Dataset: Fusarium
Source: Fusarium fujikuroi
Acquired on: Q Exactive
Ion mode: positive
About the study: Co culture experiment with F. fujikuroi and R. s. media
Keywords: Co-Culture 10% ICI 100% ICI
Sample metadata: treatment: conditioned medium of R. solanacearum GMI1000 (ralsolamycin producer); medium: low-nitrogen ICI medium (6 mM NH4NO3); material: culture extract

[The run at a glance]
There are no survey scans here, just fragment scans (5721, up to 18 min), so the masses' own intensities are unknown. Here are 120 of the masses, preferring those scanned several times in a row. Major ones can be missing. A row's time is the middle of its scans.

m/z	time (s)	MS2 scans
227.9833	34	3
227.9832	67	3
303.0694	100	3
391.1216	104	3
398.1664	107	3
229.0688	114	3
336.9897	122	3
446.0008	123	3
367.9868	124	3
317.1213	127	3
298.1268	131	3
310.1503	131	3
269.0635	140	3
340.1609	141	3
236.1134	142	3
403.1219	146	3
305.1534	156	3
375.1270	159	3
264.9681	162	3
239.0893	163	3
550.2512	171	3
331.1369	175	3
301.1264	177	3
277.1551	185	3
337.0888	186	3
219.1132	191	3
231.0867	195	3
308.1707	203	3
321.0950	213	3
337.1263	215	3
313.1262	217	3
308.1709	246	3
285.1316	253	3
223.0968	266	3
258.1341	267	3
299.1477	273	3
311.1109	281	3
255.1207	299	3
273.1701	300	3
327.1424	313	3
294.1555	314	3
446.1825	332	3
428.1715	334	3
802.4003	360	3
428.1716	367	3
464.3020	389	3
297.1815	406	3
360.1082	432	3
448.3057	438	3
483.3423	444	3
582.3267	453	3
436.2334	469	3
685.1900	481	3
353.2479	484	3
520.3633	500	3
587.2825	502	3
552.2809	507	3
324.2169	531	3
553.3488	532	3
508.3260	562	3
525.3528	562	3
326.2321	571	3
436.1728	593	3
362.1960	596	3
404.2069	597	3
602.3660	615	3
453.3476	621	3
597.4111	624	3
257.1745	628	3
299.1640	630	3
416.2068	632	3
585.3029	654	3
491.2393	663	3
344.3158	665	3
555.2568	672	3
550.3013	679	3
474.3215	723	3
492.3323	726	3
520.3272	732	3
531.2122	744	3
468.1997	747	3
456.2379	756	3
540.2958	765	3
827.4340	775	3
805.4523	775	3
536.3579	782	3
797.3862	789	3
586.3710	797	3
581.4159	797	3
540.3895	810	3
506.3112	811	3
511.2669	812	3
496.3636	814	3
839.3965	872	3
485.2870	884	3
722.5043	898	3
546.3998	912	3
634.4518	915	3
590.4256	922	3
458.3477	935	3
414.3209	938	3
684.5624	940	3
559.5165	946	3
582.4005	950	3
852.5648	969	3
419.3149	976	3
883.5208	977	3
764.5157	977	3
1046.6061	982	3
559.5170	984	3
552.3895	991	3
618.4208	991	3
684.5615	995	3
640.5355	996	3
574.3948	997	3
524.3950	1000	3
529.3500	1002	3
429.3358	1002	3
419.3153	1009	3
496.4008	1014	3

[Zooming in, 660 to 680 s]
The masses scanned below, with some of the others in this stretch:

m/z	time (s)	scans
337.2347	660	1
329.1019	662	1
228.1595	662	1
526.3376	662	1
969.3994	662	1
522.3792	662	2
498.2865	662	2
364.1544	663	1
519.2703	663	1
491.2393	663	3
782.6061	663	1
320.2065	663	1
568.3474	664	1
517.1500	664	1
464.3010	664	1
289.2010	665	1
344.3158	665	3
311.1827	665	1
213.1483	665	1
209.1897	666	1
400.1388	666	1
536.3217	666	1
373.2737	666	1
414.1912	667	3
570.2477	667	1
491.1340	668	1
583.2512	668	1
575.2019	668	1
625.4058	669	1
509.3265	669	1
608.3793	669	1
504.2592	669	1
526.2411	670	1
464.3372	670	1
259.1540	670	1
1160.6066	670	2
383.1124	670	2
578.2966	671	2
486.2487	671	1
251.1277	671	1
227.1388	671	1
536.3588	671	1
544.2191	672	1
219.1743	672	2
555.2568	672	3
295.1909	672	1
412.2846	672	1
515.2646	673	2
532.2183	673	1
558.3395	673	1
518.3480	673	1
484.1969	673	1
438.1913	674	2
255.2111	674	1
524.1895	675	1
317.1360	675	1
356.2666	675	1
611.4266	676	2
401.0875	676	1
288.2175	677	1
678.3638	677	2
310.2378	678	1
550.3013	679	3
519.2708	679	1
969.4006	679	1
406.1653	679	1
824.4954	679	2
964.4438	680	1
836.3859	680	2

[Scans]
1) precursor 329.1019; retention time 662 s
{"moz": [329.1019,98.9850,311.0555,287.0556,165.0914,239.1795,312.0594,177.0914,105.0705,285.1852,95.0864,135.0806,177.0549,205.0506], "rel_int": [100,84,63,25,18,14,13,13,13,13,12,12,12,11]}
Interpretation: Neutral losses: C3H6 to 287.0556. Fragments with one fitting formula: 105.0705 C8H9+, 95.0864 C7H11+. No formula scored well. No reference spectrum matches.

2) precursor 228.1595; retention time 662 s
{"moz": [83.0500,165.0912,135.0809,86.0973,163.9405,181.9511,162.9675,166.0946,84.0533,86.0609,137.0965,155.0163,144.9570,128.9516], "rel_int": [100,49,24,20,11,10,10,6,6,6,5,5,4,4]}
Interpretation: The ion is C12H22NO3+.
Peak assignments: 83.0500 C5H7O+ (C7H15NO2 lost) | 86.0609 C4H8NO+ (C8H14O2 lost) | 86.0973 C5H12N+ (C7H10O3 lost) | 135.0809 C9H11O+ | 137.0965 C9H13O+ (C3H9NO2 lost) | 165.0912 C10H13O2+

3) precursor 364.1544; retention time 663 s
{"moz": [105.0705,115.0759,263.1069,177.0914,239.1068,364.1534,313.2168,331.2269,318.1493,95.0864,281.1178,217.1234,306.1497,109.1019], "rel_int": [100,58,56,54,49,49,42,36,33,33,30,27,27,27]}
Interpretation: Ion formula probably C22H22NO4+.
Peak assignments: 95.0864 C7H11+ | 105.0705 C8H9+ | 109.1019 C8H13+ | 115.0759 C6H11O2+ | 177.0914 C11H13O2+ (C11H9NO2 lost) | 217.1234 C14H17O2+ (C8H5NO2 lost) | 239.1068 C16H15O2+ (C6H7NO2 lost) | 263.1069 C18H15O2+ (C4H7NO2 lost) | 281.1178 C18H17O3+ (C4H5NO lost) | 306.1497 C20H20NO2+ (C2H2O2 lost) | 318.1493 C21H20NO2+ (CH2O2 lost) | 364.1534 C22H22NO4+ precursor

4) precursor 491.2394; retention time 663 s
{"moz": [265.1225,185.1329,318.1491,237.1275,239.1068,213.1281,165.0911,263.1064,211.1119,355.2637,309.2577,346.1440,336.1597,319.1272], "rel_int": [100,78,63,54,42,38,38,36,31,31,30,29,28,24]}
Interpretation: Likely formula C25H31NO8 ([M+NH4]+, ion C25H35N2O8+).
Peak assignments: 165.0911 C10H13O2+ | 185.1329 C14H17+ | 211.1119 C15H15O+ | 213.1281 C15H17O+ | 237.1275 C17H17O+ | 239.1068 C16H15O2+ | 263.1064 C18H15O2+ | 265.1225 C18H17O2+ | 309.2577 C23H33+ (C2H2N2O8 lost) | 319.1272 C13H21NO8+• | 346.1440 C22H20NO3+ | 355.2637 C24H35O2+ (CN2O6 lost)
Possible structures for C25H31NO8 [M+NH4]+ (probability): 12% CC=C(C=C(C)C=C(C)C=CC=C(C)C(=O)C12OC1C(O)(CCOC(C)=O)NC2=O)C(=O)OC (in silico) | 88% not listed

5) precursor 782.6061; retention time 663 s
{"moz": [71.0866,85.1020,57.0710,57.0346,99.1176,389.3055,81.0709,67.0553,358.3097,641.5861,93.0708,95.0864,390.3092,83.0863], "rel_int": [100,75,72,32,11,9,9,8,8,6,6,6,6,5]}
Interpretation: Ion formula probably C45H85NO7P+. Likely class: Glycerophospholipids.
Peak assignments: 57.0346 C3H5O+ | 57.0710 C4H9+ | 67.0553 C5H7+ | 71.0866 C5H11+ | 81.0709 C6H9+ | 83.0863 C6H11+ | 85.1020 C6H13+ | 93.0708 C7H9+ | 95.0864 C7H11+ | 99.1176 C7H15+ | 358.3097 C24H40NO+ | 389.3055 C25H41O3+ | 641.5861 C43H77O3+ (C2H8NO4P lost)

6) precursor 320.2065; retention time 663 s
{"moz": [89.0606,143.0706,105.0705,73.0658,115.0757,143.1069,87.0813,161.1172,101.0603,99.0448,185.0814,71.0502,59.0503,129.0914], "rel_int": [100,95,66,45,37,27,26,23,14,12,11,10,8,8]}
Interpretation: Likely formula C15H26O6 ([M+NH4]+, ion C15H30NO6+).
Peak assignments: 71.0502 C4H7O+ | 73.0658 C4H9O+ | 87.0813 C5H11O+ | 89.0606 C4H9O2+ | 99.0448 C5H7O2+ | 101.0603 C5H9O2+ | 105.0705 C8H9+ | 115.0757 C6H11O2+ | 129.0914 C7H13O2+ (C8H17NO4 lost) | 143.0706 C7H11O3+ (C8H19NO3 lost) | 143.1069 C8H15O2+ (C7H15NO4 lost) | 161.1172 C8H17O3+ (C7H13NO3 lost)

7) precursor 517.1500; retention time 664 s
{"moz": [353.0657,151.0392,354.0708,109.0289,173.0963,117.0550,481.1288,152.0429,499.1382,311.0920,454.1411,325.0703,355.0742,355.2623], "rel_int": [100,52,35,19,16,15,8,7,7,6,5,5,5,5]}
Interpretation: Likely formula C29H24O9 ([M+H]+, ion C29H25O9+).
Peak assignments: 109.0289 C6H5O2+ | 117.0550 C5H9O3+ | 151.0392 C8H7O3+ | 173.0963 C12H13O+ | 311.0920 C18H15O5+ | 325.0703 C18H13O6+ (C11H12O3 lost) | 353.0657 C19H13O7+ (C10H12O2 lost) | 481.1288 C29H21O7+ (2 H2O lost) | 499.1382 C29H23O8+ (H2O lost)

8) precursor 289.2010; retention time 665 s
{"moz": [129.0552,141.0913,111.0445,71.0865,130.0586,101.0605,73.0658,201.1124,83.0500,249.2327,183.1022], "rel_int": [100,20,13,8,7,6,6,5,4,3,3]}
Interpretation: Likely formula C15H28O5 ([M+H]+, ion C15H29O5+).
Peak assignments: 71.0865 C5H11+ | 73.0658 C4H9O+ | 83.0500 C5H7O+ | 101.0605 C5H9O2+ (C10H20O3 lost) | 111.0445 C6H7O2+ | 129.0552 C6H9O3+ (C9H20O2 lost) | 141.0913 C8H13O2+ (C7H16O3 lost) | 201.1124 C10H17O4+ (C5H12O lost)

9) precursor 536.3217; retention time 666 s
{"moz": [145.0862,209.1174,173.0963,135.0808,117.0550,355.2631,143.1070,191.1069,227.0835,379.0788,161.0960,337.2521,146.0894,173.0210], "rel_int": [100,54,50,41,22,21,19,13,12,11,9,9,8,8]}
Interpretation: Likely formula C29H42O8 ([M+NH4]+, ion C29H46NO8+). Likely class: Benzene and substituted derivatives.
Peak assignments: 117.0550 C5H9O3+ | 135.0808 C9H11O+ | 143.1070 C8H15O2+ | 145.0862 C7H13O3+ | 161.0960 C11H13O+ | 173.0963 C12H13O+ | 191.1069 C12H15O2+ | 209.1174 C12H17O3+ | 337.2521 C24H33O+ (C5H13NO7 lost) | 355.2631 C24H35O2+ (C5H11NO6 lost)

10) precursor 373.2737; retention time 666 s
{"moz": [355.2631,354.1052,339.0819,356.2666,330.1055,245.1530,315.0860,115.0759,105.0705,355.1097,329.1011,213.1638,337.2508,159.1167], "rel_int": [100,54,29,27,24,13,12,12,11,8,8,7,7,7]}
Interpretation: The ion is C24H37O3+. Some main peaks are unassigned, so the spectrum may be mixed.

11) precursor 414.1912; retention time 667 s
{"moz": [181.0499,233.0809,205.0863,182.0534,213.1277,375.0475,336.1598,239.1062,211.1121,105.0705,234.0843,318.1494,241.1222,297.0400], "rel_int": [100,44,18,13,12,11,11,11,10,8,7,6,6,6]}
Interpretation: Likely formula C23H27NO6 ([M+H]+, ion C23H28NO6+).
Peak assignments: 105.0705 C8H9+ | 181.0499 C9H9O4+ | 205.0863 C12H13O3+ | 211.1121 C15H15O+ | 213.1277 C15H17O+ | 233.0809 C13H13O4+ (C10H15NO2 lost) | 239.1062 C16H15O2+ (C7H13NO4 lost) | 241.1222 C16H17O2+ (C7H11NO4 lost) | 318.1494 C21H20NO2+ | 336.1598 C21H22NO3+ (C2H6O3 lost)

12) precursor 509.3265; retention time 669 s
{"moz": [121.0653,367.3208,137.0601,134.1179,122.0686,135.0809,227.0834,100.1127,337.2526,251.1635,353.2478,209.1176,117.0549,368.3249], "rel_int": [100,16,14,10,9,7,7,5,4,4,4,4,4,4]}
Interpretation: Fragments with one fitting formula: 135.0809 C9H11O+, 134.1179 C6H16NO2+, 121.0653 C8H9O+, 100.1127 C6H14N+. No formula scored well. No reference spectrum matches.

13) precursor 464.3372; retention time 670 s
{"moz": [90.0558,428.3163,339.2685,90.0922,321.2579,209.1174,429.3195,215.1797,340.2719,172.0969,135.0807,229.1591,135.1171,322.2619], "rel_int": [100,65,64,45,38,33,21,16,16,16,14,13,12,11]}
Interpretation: Tentative: Ala-DCA (C27H45NO5, [M+H]+), C12CC(O)C3(C)C(C(C)CCC(=O)NC(C)C(=O)O)CCC3C1CCC1CC(O)CCC12C, or a close isomer.
Peak assignments: 90.0558 C3H8NO2+ | 135.1171 C10H15+ | 172.0969 C8H14NO3+ | 215.1797 C16H23+ | 229.1591 C16H21O+ | 321.2579 C24H33+ | 339.2685 C24H35O+ | 428.3163 C27H42NO3+ (2 H2O lost)

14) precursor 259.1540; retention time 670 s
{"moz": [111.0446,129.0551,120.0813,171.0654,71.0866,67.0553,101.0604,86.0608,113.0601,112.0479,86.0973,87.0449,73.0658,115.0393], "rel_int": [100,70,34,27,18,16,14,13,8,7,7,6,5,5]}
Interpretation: Fragments with one fitting formula: 129.0551 C6H9O3+, 120.0813 C8H10N+, 115.0393 C5H7O3+, 113.0601 C6H9O2+, 111.0446 C6H7O2+, 101.0604 C5H9O2+, 87.0449 C4H7O2+, 86.0973 C5H12N+, 86.0608 C4H8NO+, 73.0658 C4H9O+. Commonly read as 120.0813 (phenylalanine immonium), though other structures fit. No formula scored well. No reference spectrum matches.

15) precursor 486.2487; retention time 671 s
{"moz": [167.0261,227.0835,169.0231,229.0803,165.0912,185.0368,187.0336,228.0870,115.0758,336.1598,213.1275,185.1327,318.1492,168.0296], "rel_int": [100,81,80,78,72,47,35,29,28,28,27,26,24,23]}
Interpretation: Ion formula probably C27H36NO7+. This ion alone may not settle the call.
Peak assignments: 115.0758 C6H11O2+ | 165.0912 C10H13O2+ | 185.1327 C14H17+ | 213.1275 C15H17O+ | 336.1598 C21H22NO3+ (C6H14O4 lost)

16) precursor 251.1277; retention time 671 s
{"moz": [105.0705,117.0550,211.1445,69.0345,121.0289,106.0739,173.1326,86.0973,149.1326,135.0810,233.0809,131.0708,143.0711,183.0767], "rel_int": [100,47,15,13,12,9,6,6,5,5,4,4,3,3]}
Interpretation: Likely formula C14H18O4 ([M+H]+, ion C14H19O4+).
Peak assignments: 69.0345 C4H5O+ (C10H14O3 lost) | 105.0705 C8H9+ (C6H10O4 lost) | 117.0550 C5H9O3+ (C9H10O lost) | 121.0289 C7H5O2+ (C7H14O2 lost) | 135.0810 C9H11O+ (C5H8O3 lost) | 149.1326 C11H17+ (C3H2O4 lost) | 173.1326 C13H17+ (CH2O4 lost)

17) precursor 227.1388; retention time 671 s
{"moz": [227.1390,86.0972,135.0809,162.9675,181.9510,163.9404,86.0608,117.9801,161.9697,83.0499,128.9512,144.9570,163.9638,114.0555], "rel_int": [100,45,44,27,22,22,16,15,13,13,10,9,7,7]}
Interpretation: Likely formula C11H18N2O3 ([M+H]+, ion C11H19N2O3+).

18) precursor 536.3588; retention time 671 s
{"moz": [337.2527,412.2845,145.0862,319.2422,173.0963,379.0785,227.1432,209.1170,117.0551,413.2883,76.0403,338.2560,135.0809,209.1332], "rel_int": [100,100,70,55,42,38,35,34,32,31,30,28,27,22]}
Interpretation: Likely formula C30H49NO7 ([M+H]+, ion C30H50NO7+).
Peak assignments: 76.0403 C2H6NO2+ | 117.0551 C5H9O3+ | 135.0809 C9H11O+ | 145.0862 C7H13O3+ | 173.0963 C12H13O+ | 209.1170 C12H17O3+ | 209.1332 C16H17+ | 227.1432 C16H19O+ | 412.2845 C23H40O6+•

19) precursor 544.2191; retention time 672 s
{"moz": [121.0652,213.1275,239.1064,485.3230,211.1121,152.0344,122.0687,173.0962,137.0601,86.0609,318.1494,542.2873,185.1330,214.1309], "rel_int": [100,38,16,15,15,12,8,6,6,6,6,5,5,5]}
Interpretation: Fragments with one fitting formula: 121.0652 C8H9O+, 86.0609 C4H8NO+. No formula scored well. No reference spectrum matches.

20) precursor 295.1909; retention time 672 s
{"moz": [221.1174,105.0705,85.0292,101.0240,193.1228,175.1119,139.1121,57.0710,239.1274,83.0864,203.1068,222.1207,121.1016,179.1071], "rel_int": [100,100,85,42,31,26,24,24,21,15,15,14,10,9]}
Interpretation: Likely formula C17H26O4 ([M+H]+, ion C17H27O4+).
Peak assignments: 57.0710 C4H9+ | 83.0864 C6H11+ | 85.0292 C4H5O2+ | 101.0240 C4H5O3+ (C13H22O lost) | 105.0705 C8H9+ (C9H18O4 lost) | 121.1016 C9H13+ (C8H14O4 lost) | 139.1121 C9H15O+ (C8H12O3 lost) | 175.1119 C12H15O+ (C5H12O3 lost) | 179.1071 C11H15O2+ (C6H12O2 lost) | 193.1228 C12H17O2+ (C5H10O2 lost) | 221.1174 C13H17O3+ (C4H10O lost) | 239.1274 C13H19O4+ (C4H8 lost)

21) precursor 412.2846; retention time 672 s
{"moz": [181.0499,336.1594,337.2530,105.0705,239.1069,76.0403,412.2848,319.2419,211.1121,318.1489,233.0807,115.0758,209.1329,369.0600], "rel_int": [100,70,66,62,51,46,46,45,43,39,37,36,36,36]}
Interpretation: Ion formula probably C26H38NO3+. Possibly formed in the source.
Peak assignments: 76.0403 C2H6NO2+ | 105.0705 C8H9+ | 115.0758 C6H11O2+ | 209.1329 C16H17+ | 211.1121 C15H15O+ | 239.1069 C16H15O2+ (C10H23NO lost) | 319.2419 C24H31+ (C2H7NO3 lost) | 337.2530 C24H33O+ (C2H5NO2 lost) | 412.2848 C26H38NO3+ precursor

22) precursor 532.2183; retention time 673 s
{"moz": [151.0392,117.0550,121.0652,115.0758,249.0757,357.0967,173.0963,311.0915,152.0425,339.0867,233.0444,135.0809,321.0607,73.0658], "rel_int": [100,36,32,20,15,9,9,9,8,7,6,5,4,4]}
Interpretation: Candidate ion formulas, none certain: C27H34NO10+, score 0.70. If C27H34NO10+: peaks explained: 357.0967 C19H17O7+, 339.0867 C19H15O6+, 321.0607 C15H13O8+, 311.0915 C18H15O5+, 249.0757 C13H13O5+, 233.0444 C12H9O5+, 173.0963 C12H13O+, 151.0392 C8H7O3+, 135.0809 C9H11O+, 121.0652 C8H9O+, 117.0550 C5H9O3+, 115.0758 C6H11O2+, 73.0658 C4H9O+. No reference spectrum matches.

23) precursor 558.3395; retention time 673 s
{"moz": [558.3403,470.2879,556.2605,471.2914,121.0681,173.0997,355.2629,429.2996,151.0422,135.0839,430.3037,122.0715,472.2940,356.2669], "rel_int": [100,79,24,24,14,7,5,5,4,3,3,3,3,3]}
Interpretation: Elutes with scan 18, and the two masses fit one molecule, C30H49NO7, as [M+H]+ there and [M+Na]+ here. The ion is then C30H49NNaO7+.
Peak assignments: 355.2629 C22H36NaO2+ | 429.2996 C25H42NaO4+ (C5H7NO3 lost) | 470.2879 C26H41NNaO5+ (C4H8O2 lost) | 558.3403 C30H49NNaO7+ precursor
Possible structures for C30H49NO7 [M+Na]+ (probability): 9% CCCC(=O)OC1CCC2(C)C(C1)CC(O)C1C2CC(O)C2(C)C(C(C)CCC(=O)NCC(=O)O)CCC12 (in silico) | 3% CCCC(=O)OC1CC2C(C(O)CC3CC(O)CCC32C)C2CCC(C(C)CCC(=O)NCC(=O)O)C12C (in silico) | 88% not listed

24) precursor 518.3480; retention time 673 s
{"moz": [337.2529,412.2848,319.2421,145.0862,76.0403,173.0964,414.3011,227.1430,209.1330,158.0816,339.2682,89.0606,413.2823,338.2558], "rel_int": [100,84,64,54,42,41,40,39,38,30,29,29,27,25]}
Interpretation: Ion formula probably C30H48NO6+.
Peak assignments: 76.0403 C2H6NO2+ | 145.0862 C7H13O3+ | 158.0816 C7H12NO3+ | 173.0964 C12H13O+ | 209.1330 C16H17+ | 227.1430 C16H19O+ | 337.2529 C24H33O+ (C6H15NO5 lost) | 339.2682 C24H35O+ (C6H13NO5 lost) | 412.2848 C26H38NO3+ (C4H10O3 lost) | 414.3011 C26H40NO3+ (C4H8O3 lost)

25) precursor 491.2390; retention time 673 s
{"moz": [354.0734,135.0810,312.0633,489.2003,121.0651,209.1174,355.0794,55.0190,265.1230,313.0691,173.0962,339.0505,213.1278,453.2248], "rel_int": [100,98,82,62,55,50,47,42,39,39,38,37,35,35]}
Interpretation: Likely formula C25H31NO8 ([M+NH4]+, ion C25H35N2O8+). This scan alone may not settle the call.
Peak assignments: 121.0651 C8H9O+ | 135.0810 C9H11O+ | 173.0962 C12H13O+ | 209.1174 C12H17O3+ | 213.1278 C15H17O+ | 265.1230 C18H17O2+ | 453.2248 C22H33N2O8+ (C3H2 lost)
Possible structures for C25H31NO8 [M+NH4]+ (probability): 10% CC=C(C=C(C)C=C(C)C=CC=C(C)C(=O)C12OC1C(O)(CCOC(C)=O)NC2=O)C(=O)OC (in silico) | 90% not listed

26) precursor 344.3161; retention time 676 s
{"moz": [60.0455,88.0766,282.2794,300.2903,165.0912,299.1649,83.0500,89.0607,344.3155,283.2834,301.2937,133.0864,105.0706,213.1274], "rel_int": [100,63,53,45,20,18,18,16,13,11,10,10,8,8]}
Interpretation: The ion is C20H42NO3+.
Peak assignments: 60.0455 C2H6NO+ | 83.0500 C5H7O+ | 88.0766 C4H10NO+ | 105.0706 C8H9+ | 282.2794 C18H36NO+ (C2H6O2 lost) | 300.2903 C18H38NO2+ (C2H4O lost) | 344.3155 C20H42NO3+ precursor
Possible structures for C20H41NO3 [M+H]+ (probability): 39% 4-(hydroxymethyl)-2-methyl-6-tetradecyl-1,3-oxazinan-5-ol, CCCCCCCCCCCCCCC1OC(C)NC(CO)C1O | 61% not listed

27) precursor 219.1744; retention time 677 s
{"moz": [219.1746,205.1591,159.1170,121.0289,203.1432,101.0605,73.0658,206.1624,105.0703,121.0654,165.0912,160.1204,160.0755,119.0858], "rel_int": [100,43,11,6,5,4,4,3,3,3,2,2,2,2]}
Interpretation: The ion is C15H23O+.
Peak assignments: 73.0658 C4H9O+ (C11H14 lost) | 105.0703 C8H9+ (C7H14O lost) | 119.0858 C9H11+ (C6H12O lost) | 121.0654 C8H9O+ (C7H14 lost) | 159.1170 C12H15+ (C3H8O lost) | 203.1432 C14H19O+ (CH4 lost) | 205.1591 C14H21O+ (CH2 lost) | 219.1746 C15H23O+ precursor
Possible structures (probability): 18% 2,6-di-tert-butyl-4-methoxyphenol, COc1cc(C(C)(C)C)c(O)c(C(C)(C)C)c1 as [M+H-H2O]+ | 9% 3,5-Di-tert-butyl-4-hydroxybenzyl alcohol, CC(C)(C)c1cc(CO)cc(C(C)(C)C)c1O as [M+H-H2O]+ | 4% 3,5-Di-tert-butylbenzaldehyde, CC(C)(C)c1cc(C=O)cc(C(C)(C)C)c1 as [M+H]+ | 69% not listed

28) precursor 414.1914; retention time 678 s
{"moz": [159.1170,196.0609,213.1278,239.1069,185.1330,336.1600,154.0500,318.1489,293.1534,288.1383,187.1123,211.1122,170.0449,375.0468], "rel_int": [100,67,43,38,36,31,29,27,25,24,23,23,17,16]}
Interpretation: Ion formula probably C23H28NO6+.
Peak assignments: 154.0500 C7H8NO3+ | 159.1170 C12H15+ | 170.0449 C7H8NO4+ | 185.1330 C14H17+ | 187.1123 C13H15O+ | 196.0609 C9H10NO4+ | 211.1122 C15H15O+ | 213.1278 C15H17O+ | 239.1069 C16H15O2+ (C7H13NO4 lost) | 288.1383 C20H18NO+ | 293.1534 C20H21O2+ (C3H7NO4 lost) | 318.1489 C21H20NO2+ | 336.1600 C21H22NO3+ (C2H6O3 lost)

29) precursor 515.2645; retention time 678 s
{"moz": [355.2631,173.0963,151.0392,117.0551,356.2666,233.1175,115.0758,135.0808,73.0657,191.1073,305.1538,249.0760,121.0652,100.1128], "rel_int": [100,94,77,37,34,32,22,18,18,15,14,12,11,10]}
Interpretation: Fragments with one fitting formula: 135.0808 C9H11O+, 121.0652 C8H9O+, 117.0551 C5H9O3+, 115.0758 C6H11O2+, 100.1128 C6H14N+, 73.0657 C4H9O+. No formula scored well. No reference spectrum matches.

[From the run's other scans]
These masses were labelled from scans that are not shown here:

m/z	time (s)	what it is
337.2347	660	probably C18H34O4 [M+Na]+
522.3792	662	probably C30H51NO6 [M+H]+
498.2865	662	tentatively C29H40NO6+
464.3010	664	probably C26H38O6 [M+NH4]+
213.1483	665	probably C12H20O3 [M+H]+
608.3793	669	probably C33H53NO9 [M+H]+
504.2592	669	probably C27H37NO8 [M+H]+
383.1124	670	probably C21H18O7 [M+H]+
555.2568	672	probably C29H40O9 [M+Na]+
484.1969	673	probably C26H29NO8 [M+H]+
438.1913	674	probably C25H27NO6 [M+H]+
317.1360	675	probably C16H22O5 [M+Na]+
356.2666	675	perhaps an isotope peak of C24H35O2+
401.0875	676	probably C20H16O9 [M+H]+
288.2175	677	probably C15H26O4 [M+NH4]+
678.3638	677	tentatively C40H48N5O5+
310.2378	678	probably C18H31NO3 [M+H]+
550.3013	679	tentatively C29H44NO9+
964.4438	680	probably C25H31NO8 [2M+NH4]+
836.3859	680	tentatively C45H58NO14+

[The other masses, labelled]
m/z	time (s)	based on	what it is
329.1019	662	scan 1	unassigned
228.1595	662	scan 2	C12H22NO3+
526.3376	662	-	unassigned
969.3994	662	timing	probably [2M+Na]+ of the molecule that gives 491.2393 (C25H31NO8)
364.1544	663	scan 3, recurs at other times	tentatively C22H22NO4+ (perhaps background, or a peak's tail)
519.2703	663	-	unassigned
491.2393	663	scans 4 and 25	probably C25H31NO8 [M+NH4]+
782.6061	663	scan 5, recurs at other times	tentatively C45H85NO7P+ (perhaps background, or a peak's tail)
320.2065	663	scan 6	probably C15H26O6 [M+NH4]+
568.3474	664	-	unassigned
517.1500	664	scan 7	probably C29H24O9 [M+H]+
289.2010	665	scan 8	probably C15H28O5 [M+H]+
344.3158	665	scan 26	C20H42NO3+
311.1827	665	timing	probably [M+Na]+ of the molecule that gives 289.2010 (C15H28O5)
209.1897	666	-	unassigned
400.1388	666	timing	probably [M+NH4]+ of the molecule that gives 383.1124 (C21H18O7)
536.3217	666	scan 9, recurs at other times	probably C29H42O8 [M+NH4]+ (perhaps background, or a peak's tail)
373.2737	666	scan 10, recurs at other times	probably C24H37O3+ (the spectrum may be mixed) (perhaps background, or a peak's tail)
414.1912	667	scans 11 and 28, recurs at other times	probably C23H27NO6 [M+H]+ (perhaps background, or a peak's tail)
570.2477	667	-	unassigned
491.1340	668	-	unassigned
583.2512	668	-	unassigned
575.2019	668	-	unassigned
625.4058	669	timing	probably [M+NH4]+ of the molecule that gives 608.3793 (C33H53NO9)
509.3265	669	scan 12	unassigned
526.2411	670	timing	probably [M+Na]+ of the molecule that gives 504.2592 (C27H37NO8)
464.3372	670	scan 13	tentatively Ala-DCA or an isomer, C27H45NO5 [M+H]+
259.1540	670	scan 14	unassigned
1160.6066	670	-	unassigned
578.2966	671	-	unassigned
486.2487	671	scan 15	tentatively C27H36NO7+
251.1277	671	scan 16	probably C14H18O4 [M+H]+
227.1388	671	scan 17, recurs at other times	probably C11H18N2O3 [M+H]+ (perhaps background, or a peak's tail)
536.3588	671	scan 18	probably C30H49NO7 [M+H]+
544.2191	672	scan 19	unassigned
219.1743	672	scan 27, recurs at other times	C15H23O+ (perhaps background, or a peak's tail)
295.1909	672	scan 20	probably C17H26O4 [M+H]+
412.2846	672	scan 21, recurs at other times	tentatively C26H38NO3+ (perhaps background, or a peak's tail)
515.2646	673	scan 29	unassigned
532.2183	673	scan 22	unassigned
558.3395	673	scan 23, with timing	probably [M+Na]+ of the molecule that gives 536.3588 (C30H49NO7)
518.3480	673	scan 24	tentatively C30H48NO6+
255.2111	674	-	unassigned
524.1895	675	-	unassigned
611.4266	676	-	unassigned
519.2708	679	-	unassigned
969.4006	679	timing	probably [2M+Na]+ of the molecule that gives 964.4438 (C25H31NO8)
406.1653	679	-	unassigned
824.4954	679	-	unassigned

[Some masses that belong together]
- At 663 s, 2 masses probably come from one molecule, C25H31NO8: 491.2393 [M+NH4]+ and 969.3994 [2M+Na]+.
- At 665 s, 2 masses probably come from one molecule, C15H28O5: 289.2010 [M+H]+ and 311.1827 [M+Na]+.
- At 669 s, 2 masses probably come from one molecule, C33H53NO9: 608.3793 [M+H]+ and 625.4058 [M+NH4]+.
- At 669 s, 2 masses probably come from one molecule, C27H37NO8: 504.2592 [M+H]+ and 526.2411 [M+Na]+.
- At 670 s, 2 masses probably come from one molecule, C21H18O7: 383.1124 [M+H]+ and 400.1388 [M+NH4]+.
- At 671 s, 2 masses probably come from one molecule, C30H49NO7: 536.3588 [M+H]+ and 558.3395 [M+Na]+.
- At 680 s, 2 masses probably come from one molecule, C25H31NO8: 964.4438 [2M+NH4]+ and 969.4006 [2M+Na]+.